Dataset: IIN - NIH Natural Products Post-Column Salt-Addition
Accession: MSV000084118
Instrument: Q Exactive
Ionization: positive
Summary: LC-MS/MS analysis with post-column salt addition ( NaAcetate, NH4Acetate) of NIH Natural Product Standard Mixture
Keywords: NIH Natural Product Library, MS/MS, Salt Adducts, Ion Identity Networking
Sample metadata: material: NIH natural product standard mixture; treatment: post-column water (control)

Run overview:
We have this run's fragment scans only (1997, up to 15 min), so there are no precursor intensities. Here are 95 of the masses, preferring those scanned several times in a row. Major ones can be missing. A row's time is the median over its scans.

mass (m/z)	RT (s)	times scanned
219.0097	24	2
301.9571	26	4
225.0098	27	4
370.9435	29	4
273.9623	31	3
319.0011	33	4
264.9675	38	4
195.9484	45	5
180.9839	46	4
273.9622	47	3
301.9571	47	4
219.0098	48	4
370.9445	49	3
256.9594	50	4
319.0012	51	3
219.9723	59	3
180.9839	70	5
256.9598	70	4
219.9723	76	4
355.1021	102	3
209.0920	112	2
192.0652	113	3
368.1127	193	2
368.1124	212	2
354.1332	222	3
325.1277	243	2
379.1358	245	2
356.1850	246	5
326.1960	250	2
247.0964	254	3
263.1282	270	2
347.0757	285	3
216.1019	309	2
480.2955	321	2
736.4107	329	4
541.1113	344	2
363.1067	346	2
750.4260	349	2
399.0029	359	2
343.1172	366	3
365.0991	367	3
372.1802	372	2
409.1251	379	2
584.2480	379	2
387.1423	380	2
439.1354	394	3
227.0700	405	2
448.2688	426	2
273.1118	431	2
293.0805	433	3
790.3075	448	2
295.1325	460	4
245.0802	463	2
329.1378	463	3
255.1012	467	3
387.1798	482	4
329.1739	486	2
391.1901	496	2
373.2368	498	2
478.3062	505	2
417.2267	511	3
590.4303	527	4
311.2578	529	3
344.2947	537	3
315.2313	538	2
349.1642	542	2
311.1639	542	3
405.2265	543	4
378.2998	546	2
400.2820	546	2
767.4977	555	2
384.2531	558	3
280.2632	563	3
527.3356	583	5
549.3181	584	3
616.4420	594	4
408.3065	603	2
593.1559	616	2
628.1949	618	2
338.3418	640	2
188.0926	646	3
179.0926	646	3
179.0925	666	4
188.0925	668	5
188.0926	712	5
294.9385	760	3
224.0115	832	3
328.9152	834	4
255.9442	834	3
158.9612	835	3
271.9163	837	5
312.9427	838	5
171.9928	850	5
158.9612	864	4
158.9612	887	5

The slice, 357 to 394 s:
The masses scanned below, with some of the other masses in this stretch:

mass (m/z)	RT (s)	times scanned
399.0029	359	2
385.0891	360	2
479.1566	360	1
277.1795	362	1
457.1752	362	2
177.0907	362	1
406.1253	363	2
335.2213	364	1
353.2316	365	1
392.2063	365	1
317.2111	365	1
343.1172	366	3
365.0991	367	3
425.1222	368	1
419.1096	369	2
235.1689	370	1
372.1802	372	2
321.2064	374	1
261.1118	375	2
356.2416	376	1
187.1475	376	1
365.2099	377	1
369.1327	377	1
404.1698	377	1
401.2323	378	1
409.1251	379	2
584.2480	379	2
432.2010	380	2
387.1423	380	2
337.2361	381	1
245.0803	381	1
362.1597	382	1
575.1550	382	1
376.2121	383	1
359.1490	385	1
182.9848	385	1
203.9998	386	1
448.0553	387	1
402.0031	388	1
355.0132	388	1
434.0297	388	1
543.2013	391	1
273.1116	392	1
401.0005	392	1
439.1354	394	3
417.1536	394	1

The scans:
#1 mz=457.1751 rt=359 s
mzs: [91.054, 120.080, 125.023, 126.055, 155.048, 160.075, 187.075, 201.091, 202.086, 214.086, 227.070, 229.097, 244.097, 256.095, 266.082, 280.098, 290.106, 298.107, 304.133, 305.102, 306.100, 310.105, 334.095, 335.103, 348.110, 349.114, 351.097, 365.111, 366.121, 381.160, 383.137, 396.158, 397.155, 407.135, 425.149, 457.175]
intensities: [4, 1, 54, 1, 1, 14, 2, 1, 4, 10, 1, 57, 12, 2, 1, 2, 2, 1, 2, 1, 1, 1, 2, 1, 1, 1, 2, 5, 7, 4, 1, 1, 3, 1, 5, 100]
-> Ion C27H25N2O5+, likely [M+H]+ of C27H24N2O5; structure open.
Fragment ions: m/z 91.054 C7H7+; m/z 125.023 C6H5O3+; m/z 160.075 C10H10NO+; m/z 202.086 C12H12NO2+; m/z 214.086 C13H12NO2+; m/z 229.097 C13H13N2O2+; m/z 244.097 C14H14NO3+; m/z 365.111 C20H17N2O5+ (C7H8 lost); m/z 366.121 C20H18N2O5+•; m/z 381.160 C25H21N2O2+ (C2H4O3 lost); m/z 397.155 C25H21N2O3+ (C2H4O2 lost); m/z 425.149 C26H21N2O4+ (CH4O lost); m/z 457.175 C27H25N2O5+ precursor
Structure candidates for C27H24N2O5 [M+H]+, most likely first: Aspernigrin B, COc1cc(C(Cc2ccccc2)n2cc(C(N)=O)c(=O)cc2Cc2ccccc2)oc(=O)c1 (0.70); something else (0.30)

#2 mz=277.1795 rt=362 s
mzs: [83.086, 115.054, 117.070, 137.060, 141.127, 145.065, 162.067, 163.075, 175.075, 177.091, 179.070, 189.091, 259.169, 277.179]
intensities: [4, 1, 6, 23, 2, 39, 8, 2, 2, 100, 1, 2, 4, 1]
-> [M+H-H2O]+ of 6-Gingerol (C17H26O4); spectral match. CCCCCC(O)CC(=O)CCc1ccc(O)c(OC)c1.
Fragment ions: m/z 83.086 C6H11+ (C11H14O3 lost); m/z 115.054 C9H7+ (C8H18O3 lost); m/z 117.070 C9H9+ (C8H16O3 lost); m/z 137.060 C8H9O2+ (C9H16O lost); m/z 141.127 C9H17O+ (C8H8O2 lost); m/z 145.065 C10H9O+ (C7H16O2 lost); m/z 163.075 C10H11O2+ (C7H14O lost); m/z 175.075 C11H11O2+ (C6H14O lost); m/z 177.091 C11H13O2+ (C6H12O lost); m/z 179.070 C10H11O3+ from *C(=O)CCc1ccc(O)c(OC)c1; m/z 189.091 C12H13O2+ (C5H12O lost); m/z 259.169 C17H23O2+ (H2O lost); m/z 277.179 C17H25O3+ precursor

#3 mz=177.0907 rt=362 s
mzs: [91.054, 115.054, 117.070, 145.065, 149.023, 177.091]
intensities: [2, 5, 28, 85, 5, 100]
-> Ion formula C11H13O2+; adduct and structure open.
Fragment ions: m/z 115.054 C9H7+ (C2H6O2 lost); m/z 117.070 C9H9+ (C2H4O2 lost); m/z 145.065 C10H9O+ (CH4O lost); m/z 177.091 C11H13O2+ precursor

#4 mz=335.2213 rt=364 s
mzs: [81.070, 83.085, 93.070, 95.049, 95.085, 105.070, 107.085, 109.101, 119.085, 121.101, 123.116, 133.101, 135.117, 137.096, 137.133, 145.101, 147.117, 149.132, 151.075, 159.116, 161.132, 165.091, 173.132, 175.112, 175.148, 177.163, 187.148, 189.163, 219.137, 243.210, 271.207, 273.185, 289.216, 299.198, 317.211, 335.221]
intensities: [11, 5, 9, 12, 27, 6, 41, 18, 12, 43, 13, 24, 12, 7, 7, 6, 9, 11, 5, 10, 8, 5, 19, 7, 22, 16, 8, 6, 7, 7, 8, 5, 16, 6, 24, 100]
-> Level 3: related to the [M+H-H2O]+ ion of a known compound, CC(=CCO)CCC1C(C)(O)CCC2C(C)(C(=O)O)CCCC12C, with +O -H2 (+13.9793 Da). That gives C20H31O4+. The link is tentative.
Fragment ions: m/z 81.070 C6H9+; m/z 93.070 C7H9+; m/z 95.049 C6H7O+; m/z 95.085 C7H11+; m/z 105.070 C8H9+; m/z 107.085 C8H11+; m/z 109.101 C8H13+; m/z 119.085 C9H11+; m/z 121.101 C9H13+; m/z 123.116 C9H15+; m/z 133.101 C10H13+; m/z 135.117 C10H15+; m/z 137.096 C9H13O+ (C11H18O3 lost); m/z 137.133 C10H17+ (C10H14O4 lost); m/z 145.101 C11H13+ (C9H18O4 lost); m/z 147.117 C11H15+ (C9H16O4 lost); m/z 149.132 C11H17+ (C9H14O4 lost); m/z 159.116 C12H15+ (C8H16O4 lost); m/z 161.132 C12H17+ (C8H14O4 lost); m/z 173.132 C13H17+ (C7H14O4 lost); m/z 175.112 C12H15O+ (C8H16O3 lost); m/z 175.148 C13H19+ (C7H12O4 lost); m/z 187.148 C14H19+ (C6H12O4 lost); m/z 189.163 C14H21+ (C6H10O4 lost); m/z 289.216 C19H29O2+ (CH2O2 lost); m/z 317.211 C20H29O3+ (H2O lost); m/z 335.221 C20H31O4+ precursor

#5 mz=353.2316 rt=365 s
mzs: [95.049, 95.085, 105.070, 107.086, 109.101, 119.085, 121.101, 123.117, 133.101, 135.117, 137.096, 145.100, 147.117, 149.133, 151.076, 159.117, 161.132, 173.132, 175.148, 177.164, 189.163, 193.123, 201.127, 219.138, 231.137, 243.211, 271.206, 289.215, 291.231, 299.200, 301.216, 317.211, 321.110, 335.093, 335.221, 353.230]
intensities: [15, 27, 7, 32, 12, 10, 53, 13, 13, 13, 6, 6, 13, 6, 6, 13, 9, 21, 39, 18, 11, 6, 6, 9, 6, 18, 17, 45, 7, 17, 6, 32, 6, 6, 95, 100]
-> Ion C20H33O5+, likely [M+H]+ of C20H32O5; structure open.
Fragment ions: m/z 95.049 C6H7O+; m/z 95.085 C7H11+; m/z 105.070 C8H9+; m/z 107.086 C8H11+; m/z 109.101 C8H13+; m/z 119.085 C9H11+; m/z 121.101 C9H13+; m/z 123.117 C9H15+; m/z 133.101 C10H13+; m/z 135.117 C10H15+; m/z 137.096 C9H13O+; m/z 145.100 C11H13+; m/z 147.117 C11H15+; m/z 149.133 C11H17+; m/z 151.076 C9H11O2+; m/z 159.117 C12H15+ (C8H18O5 lost); m/z 161.132 C12H17+ (C8H16O5 lost); m/z 173.132 C13H17+ (C7H16O5 lost); m/z 175.148 C13H19+ (C7H14O5 lost); m/z 177.164 C13H21+ (C7H12O5 lost); m/z 189.163 C14H21+ (C6H12O5 lost); m/z 193.123 C12H17O2+ (C8H16O3 lost); m/z 219.138 C14H19O2+ (C6H14O3 lost); m/z 243.211 C18H27+ (C2H6O5 lost); m/z 271.206 C19H27O+; m/z 289.215 C19H29O2+ (CH2O2 + H2O lost); m/z 291.231 C19H31O2+ (CH2O3 lost); m/z 299.200 C20H27O2+ (3 H2O lost); m/z 317.211 C20H29O3+ (2 H2O lost); m/z 335.221 C20H31O4+ (H2O lost); m/z 353.230 C20H33O5+ precursor

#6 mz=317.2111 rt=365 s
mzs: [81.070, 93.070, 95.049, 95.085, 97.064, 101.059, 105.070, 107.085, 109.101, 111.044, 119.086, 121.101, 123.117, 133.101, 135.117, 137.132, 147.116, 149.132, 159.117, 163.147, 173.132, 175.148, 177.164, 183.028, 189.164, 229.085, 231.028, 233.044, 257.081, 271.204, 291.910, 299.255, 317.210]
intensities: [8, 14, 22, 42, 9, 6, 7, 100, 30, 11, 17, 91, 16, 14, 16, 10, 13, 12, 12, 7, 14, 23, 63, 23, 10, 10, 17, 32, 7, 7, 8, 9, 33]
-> Comes out with scan 5, and together they fit one molecule, C20H32O5, as [M+H]+ there and [M+H-2H2O]+ here. The ion is then C20H29O3+.
Fragment ions: m/z 81.070 C6H9+; m/z 93.070 C7H9+; m/z 95.049 C6H7O+; m/z 95.085 C7H11+; m/z 97.064 C6H9O+; m/z 101.059 C5H9O2+; m/z 105.070 C8H9+; m/z 107.085 C8H11+; m/z 109.101 C8H13+; m/z 111.044 C6H7O2+; m/z 119.086 C9H11+ (C11H18O3 lost); m/z 121.101 C9H13+ (C11H16O3 lost); m/z 123.117 C9H15+ (C11H14O3 lost); m/z 133.101 C10H13+ (C10H16O3 lost); m/z 135.117 C10H15+ (C10H14O3 lost); m/z 137.132 C10H17+ (C10H12O3 lost); m/z 147.116 C11H15+ (C9H14O3 lost); m/z 149.132 C11H17+ (C9H12O3 lost); m/z 159.117 C12H15+ (C8H14O3 lost); m/z 163.147 C12H19+ (C8H10O3 lost); m/z 173.132 C13H17+ (C7H12O3 lost); m/z 175.148 C13H19+ (C7H10O3 lost); m/z 177.164 C13H21+ (C7H8O3 lost); m/z 189.164 C14H21+ (C6H8O3 lost); m/z 271.204 C19H27O+ (CH2O2 lost); m/z 317.210 C20H29O3+ precursor

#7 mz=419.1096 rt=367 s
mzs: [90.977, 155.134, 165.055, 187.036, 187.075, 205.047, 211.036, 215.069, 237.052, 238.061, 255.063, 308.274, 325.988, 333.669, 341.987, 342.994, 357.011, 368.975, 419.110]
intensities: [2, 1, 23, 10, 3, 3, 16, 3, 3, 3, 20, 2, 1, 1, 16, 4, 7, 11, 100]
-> Ion C22H20NaO7+, likely [M+Na]+ of C22H20O7; structure open.
Fragment ions: m/z 165.055 C9H9O3+; m/z 187.036 C9H8NaO3+; m/z 187.075 C12H11O2+; m/z 205.047 C9H10NaO4+; m/z 211.036 C11H8NaO3+; m/z 215.069 C13H11O3+; m/z 237.052 C13H10NaO3+ (C9H10O4 lost); m/z 238.061 C13H11NaO3+•; m/z 255.063 C13H12NaO4+ (C9H8O3 lost); m/z 419.110 C22H20NaO7+ precursor

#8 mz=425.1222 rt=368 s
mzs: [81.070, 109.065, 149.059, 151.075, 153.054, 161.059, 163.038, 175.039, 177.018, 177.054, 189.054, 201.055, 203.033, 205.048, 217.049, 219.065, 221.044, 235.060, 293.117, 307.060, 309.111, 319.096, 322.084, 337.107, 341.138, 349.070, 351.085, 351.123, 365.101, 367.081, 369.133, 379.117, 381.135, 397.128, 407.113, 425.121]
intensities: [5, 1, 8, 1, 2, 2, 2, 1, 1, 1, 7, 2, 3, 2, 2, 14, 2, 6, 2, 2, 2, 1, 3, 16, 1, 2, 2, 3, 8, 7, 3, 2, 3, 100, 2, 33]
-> Ion formula C23H21O8+; adduct and structure open.
Fragment ions: m/z 81.070 C6H9+; m/z 149.059 C9H9O2+; m/z 189.054 C11H9O3+; m/z 219.065 C12H11O4+; m/z 235.060 C12H11O5+ (C11H10O3 lost); m/z 337.107 C20H17O5+ (C3H4O3 lost); m/z 365.101 C21H17O6+ (C2H4O2 lost); m/z 367.081 C20H15O7+ (C3H6O lost); m/z 397.128 C22H21O7+ (CO lost); m/z 425.121 C23H21O8+ precursor

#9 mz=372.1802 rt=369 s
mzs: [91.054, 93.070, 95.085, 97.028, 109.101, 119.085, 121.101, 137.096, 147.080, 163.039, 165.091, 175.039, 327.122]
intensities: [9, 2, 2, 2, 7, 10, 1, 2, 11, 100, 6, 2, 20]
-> Ion formula C21H26NO5+; adduct and structure open.
Fragment ions: m/z 91.054 C7H7+; m/z 109.101 C8H13+; m/z 119.085 C9H11+; m/z 147.080 C10H11O+; m/z 163.039 C9H7O3+; m/z 165.091 C10H13O2+; m/z 327.122 C19H19O5+ (C2H7N lost)

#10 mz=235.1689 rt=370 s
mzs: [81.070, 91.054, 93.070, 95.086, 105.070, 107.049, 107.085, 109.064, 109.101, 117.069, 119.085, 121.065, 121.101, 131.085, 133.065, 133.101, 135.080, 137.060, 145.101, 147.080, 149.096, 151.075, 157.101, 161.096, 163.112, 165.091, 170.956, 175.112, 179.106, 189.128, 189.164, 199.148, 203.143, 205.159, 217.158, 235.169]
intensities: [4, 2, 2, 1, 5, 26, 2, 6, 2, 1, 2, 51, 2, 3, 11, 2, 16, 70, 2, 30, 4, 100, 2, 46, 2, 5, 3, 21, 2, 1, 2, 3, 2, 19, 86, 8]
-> Ion formula C15H23O2+; adduct and structure open.
Fragment ions: m/z 81.070 C6H9+ (C9H14O2 lost); m/z 105.070 C8H9+ (C7H14O2 lost); m/z 107.049 C7H7O+ (C8H16O lost); m/z 109.064 C7H9O+ (C8H14O lost); m/z 121.065 C8H9O+ (C7H14O lost); m/z 133.065 C9H9O+ (C6H14O lost); m/z 135.080 C9H11O+ (C6H12O lost); m/z 137.060 C8H9O2+ (C7H14 lost); m/z 147.080 C10H11O+ (C5H12O lost); m/z 151.075 C9H11O2+ (C6H12 lost); m/z 161.096 C11H13O+ (C4H10O lost); m/z 165.091 C10H13O2+ (C5H10 lost); m/z 175.112 C12H15O+ (C3H8O lost); m/z 205.159 C14H21O+ (CH2O lost); m/z 217.158 C15H21O+ (H2O lost); m/z 235.169 C15H23O2+ precursor
Structure candidates for C15H22O2 [M+H]+, most likely first: aspergillusene A, CC(=CCCC(C)C)c1ccc(CO)cc1O (0.16); something else (0.84)

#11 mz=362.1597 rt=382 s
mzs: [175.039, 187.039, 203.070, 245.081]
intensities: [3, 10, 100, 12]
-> Likely Lasepitin, CC=C(C)C(=O)OC1c2c(ccc3ccc(=O)oc23)OC(C)(C)C1O or a close isomer (C19H20O6, [M+NH4]+). Class: Coumarins and derivatives.
Fragment ions: m/z 187.039 C11H7O3+ (C8H17NO3 lost); m/z 203.070 C12H11O3+ (C7H13NO3 lost); m/z 245.081 C14H13O4+ (C5H11NO2 lost)
Structure candidates for C19H20O6 [M+NH4]+, most likely first: Lasepitin, CC=C(C)C(=O)OC1c2c(ccc3ccc(=O)oc23)OC(C)(C)C1O (0.39); CC(C)=CC(=O)OC1c2c(ccc3ccc(=O)oc23)OC(C)(C)C1O (0.11); Isolaserpitin, CC=C(C)C(=O)OC1C(O)c2c(ccc3ccc(=O)oc23)OC1(C)C (0.09); something else (0.41)

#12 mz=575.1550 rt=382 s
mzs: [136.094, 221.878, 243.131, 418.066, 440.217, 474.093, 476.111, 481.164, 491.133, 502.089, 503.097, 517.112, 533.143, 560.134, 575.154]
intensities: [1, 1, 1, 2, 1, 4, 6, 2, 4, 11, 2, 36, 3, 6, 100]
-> [M+H]+ of C31H26O11; a weak lead is Aurasperone F, COc1cc(OC)c2c(O)c3c(=O)cc(C)oc3c(-c3c(O)cc4cc5c(c(O)c4c3OC)C(=O)CC(C)(O)O5)c2c1 or something close to it.
Fragment ions: m/z 474.093 C26H18O9+•; m/z 476.111 C26H20O9+•; m/z 491.133 C27H23O9+ (C4H4O2 lost); m/z 502.089 C27H18O10+•; m/z 503.097 C27H19O10+ (C4H8O lost); m/z 517.112 C28H21O10+ (C3H6O lost); m/z 533.143 C29H25O10+ (C2H2O lost); m/z 575.154 C31H27O11+ precursor
Structure candidates for C31H26O11 [M+H]+, most likely first: Aurasperone F, COc1cc(OC)c2c(O)c3c(=O)cc(C)oc3c(-c3c(O)cc4cc5c(c(O)c4c3OC)C(=O)CC(C)(O)O5)c2c1 (0.18); COc1cc(OC)c2c(O)c3c(c(-c4c(O)cc5cc(O)c6c(=O)cc(C)oc6c5c4OC)c2c1)OC(C)(O)CC3=O (0.09); Nigerasperone C, COc1cc(OC)c2c(O)c3c(c(-c4c(OC)c5c(O)c6c(O)cc(C)oc6cc5cc4=O)c2c1)OC(C)(O)CC3=O (0.06); something else (0.67)

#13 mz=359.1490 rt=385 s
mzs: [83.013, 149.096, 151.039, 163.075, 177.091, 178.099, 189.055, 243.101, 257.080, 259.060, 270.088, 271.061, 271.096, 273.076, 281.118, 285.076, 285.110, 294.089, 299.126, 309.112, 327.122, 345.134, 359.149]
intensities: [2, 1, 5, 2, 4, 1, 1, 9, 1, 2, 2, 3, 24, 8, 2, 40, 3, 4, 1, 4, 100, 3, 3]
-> Tentatively Aspergillusether B, CC=C(C)c1cc(O)c(C)c(O)c1Oc1cc(O)cc(C)c1C(=O)OC (C20H22O6, [M+H]+). Class: Benzene and substituted derivatives.
Fragment ions: m/z 151.039 C8H7O3+; m/z 243.101 C15H15O3+ (C5H8O3 lost); m/z 271.096 C16H15O4+ (C4H8O2 lost); m/z 273.076 C15H13O5+ (C5H10O lost); m/z 285.076 C16H13O5+ (C4H10O lost); m/z 309.112 C19H17O4+; m/z 327.122 C19H19O5+ (CH4O lost); m/z 359.149 C20H23O6+ precursor
Structure candidates for C20H22O6 [M+H]+, most likely first: Aspergillusether B, CC=C(C)c1cc(O)c(C)c(O)c1Oc1cc(O)cc(C)c1C(=O)OC (0.62); something else (0.38)

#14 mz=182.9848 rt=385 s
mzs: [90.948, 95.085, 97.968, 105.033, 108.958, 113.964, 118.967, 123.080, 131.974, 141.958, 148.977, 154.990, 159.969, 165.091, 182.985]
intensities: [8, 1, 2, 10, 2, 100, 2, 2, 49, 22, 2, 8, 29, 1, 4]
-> Likely inorganic or metal-containing ion.

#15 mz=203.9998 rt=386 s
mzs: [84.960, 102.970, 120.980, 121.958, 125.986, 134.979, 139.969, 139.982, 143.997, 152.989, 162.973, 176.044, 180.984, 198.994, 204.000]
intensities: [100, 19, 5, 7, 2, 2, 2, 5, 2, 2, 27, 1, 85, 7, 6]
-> Likely inorganic or metal-containing ion.

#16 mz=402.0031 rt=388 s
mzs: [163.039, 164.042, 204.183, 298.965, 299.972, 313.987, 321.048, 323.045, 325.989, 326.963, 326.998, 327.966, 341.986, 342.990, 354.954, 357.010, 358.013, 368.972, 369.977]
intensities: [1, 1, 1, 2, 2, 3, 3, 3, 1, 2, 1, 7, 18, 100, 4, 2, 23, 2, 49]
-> Neutral losses: CH4O to 369.977, CO2 to 358.013. No confident formula. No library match.

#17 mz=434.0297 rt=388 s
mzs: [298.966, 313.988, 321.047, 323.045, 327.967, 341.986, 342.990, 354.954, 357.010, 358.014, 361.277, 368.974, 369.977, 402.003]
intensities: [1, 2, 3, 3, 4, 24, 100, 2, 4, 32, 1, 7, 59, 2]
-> Candidate ion formulas, none certain: C9H18NNaO15P+ 0.46. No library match.

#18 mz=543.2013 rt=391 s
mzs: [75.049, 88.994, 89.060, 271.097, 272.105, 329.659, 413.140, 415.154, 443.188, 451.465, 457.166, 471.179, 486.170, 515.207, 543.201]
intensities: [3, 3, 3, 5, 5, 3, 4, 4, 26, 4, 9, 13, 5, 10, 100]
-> Neutral losses: CO to 515.207. Low-mass fragments fit 89.060 C4H9O2+. Candidate ion formulas, none certain: C27H36NaO8S+ 0.50. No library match.

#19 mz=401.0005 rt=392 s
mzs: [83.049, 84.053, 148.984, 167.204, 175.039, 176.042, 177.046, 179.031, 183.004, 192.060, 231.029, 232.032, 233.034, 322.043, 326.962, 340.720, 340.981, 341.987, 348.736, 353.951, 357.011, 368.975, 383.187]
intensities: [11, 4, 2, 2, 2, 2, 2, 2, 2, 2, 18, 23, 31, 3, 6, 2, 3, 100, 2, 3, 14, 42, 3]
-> Neutral losses: CH4O to 368.975, CO2 to 357.011. Low-mass fragments fit 83.049 C5H7O+. No confident formula. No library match.

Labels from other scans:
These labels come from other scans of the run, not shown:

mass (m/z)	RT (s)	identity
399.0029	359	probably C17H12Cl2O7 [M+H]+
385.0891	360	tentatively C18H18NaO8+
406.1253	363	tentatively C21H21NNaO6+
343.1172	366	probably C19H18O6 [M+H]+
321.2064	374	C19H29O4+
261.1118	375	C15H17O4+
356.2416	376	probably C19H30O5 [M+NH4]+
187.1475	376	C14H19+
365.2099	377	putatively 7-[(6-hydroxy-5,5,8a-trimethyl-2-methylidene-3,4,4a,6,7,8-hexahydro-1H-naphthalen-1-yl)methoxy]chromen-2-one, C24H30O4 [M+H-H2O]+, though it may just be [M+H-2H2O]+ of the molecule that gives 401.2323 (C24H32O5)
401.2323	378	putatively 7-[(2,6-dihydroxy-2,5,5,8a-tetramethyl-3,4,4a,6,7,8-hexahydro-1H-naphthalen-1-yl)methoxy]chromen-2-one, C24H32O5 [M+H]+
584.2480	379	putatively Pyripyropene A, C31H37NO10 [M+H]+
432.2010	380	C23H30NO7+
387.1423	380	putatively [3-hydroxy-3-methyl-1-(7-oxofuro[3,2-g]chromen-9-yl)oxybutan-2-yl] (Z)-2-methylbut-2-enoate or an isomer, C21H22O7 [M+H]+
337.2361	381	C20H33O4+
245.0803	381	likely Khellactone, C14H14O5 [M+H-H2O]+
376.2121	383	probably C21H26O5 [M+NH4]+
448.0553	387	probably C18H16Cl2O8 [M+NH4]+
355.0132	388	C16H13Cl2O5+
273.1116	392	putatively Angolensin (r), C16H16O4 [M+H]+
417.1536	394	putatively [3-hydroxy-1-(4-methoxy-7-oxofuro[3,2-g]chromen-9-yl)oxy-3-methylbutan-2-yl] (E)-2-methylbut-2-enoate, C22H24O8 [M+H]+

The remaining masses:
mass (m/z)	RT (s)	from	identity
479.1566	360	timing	probably [M+Na]+ of the molecule that gives 457.1752 (C27H24N2O5)
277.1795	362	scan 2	putatively 6-Gingerol, C17H26O4 [M+H-H2O]+
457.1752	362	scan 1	probably C27H24N2O5 [M+H]+
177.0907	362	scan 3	C11H13O2+
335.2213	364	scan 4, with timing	probably [M+H-H2O]+ of the molecule that gives 353.2316 (C20H32O5)
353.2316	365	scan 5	probably C20H32O5 [M+H]+
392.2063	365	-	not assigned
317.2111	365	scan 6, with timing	probably [M+H-2H2O]+ of the molecule that gives 353.2316 (C20H32O5)
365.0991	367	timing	probably [M+Na]+ of the molecule that gives 343.1172 (C19H18O6)
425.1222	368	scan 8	C23H21O8+
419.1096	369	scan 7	probably C22H20O7 [M+Na]+
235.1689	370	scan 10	C15H23O2+
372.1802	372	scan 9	C21H26NO5+
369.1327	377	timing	probably [M+H-H2O]+ of the molecule that gives 387.1423 (C21H22O7)
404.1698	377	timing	probably [M+NH4]+ of the molecule that gives 387.1423 (C21H22O7)
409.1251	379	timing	probably [M+Na]+ of the molecule that gives 387.1423 (C21H22O7)
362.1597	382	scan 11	likely Lasepitin or an isomer, C19H20O6 [M+NH4]+
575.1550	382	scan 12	tentatively Aurasperone F or an isomer, C31H26O11 [M+H]+
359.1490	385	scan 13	tentatively Aspergillusether B, C20H22O6 [M+H]+
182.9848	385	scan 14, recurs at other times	probably an inorganic or metal-containing ion (perhaps background, or a peak's tail)
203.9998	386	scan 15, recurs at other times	probably an inorganic or metal-containing ion (perhaps background, or a peak's tail)
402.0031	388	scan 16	not assigned
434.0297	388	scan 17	not assigned
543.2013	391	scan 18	not assigned
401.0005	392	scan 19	not assigned
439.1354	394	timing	probably [M+Na]+ of the molecule that gives 417.1536 (C22H24O8)

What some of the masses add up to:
- At 362 s, 2 masses probably come from one molecule, C27H24N2O5: 457.1752 [M+H]+ and 479.1566 [M+Na]+.
- At 365 s, 3 masses probably come from one molecule, C20H32O5: 353.2316 [M+H]+, 335.2213 [M+H-H2O]+ and 317.2111 [M+H-2H2O]+.
- At 366 s, 2 masses probably come from one molecule, C19H18O6: 343.1172 [M+H]+ and 365.0991 [M+Na]+.
- At 380 s, 4 masses probably come from one molecule, putatively [3-hydroxy-3-methyl-1-(7-oxofuro[3,2-g]chromen-9-yl)oxybutan-2-yl] (Z)-2-methylbut-2-enoate or an isomer (C21H22O7): 387.1423 [M+H]+, 409.1251 [M+Na]+, 404.1698 [M+NH4]+ and 369.1327 [M+H-H2O]+.
- At 394 s, 2 masses probably come from one molecule, putatively [3-hydroxy-1-(4-methoxy-7-oxofuro[3,2-g]chromen-9-yl)oxy-3-methylbutan-2-yl] (E)-2-methylbut-2-enoate (C22H24O8): 417.1536 [M+H]+ and 439.1354 [M+Na]+.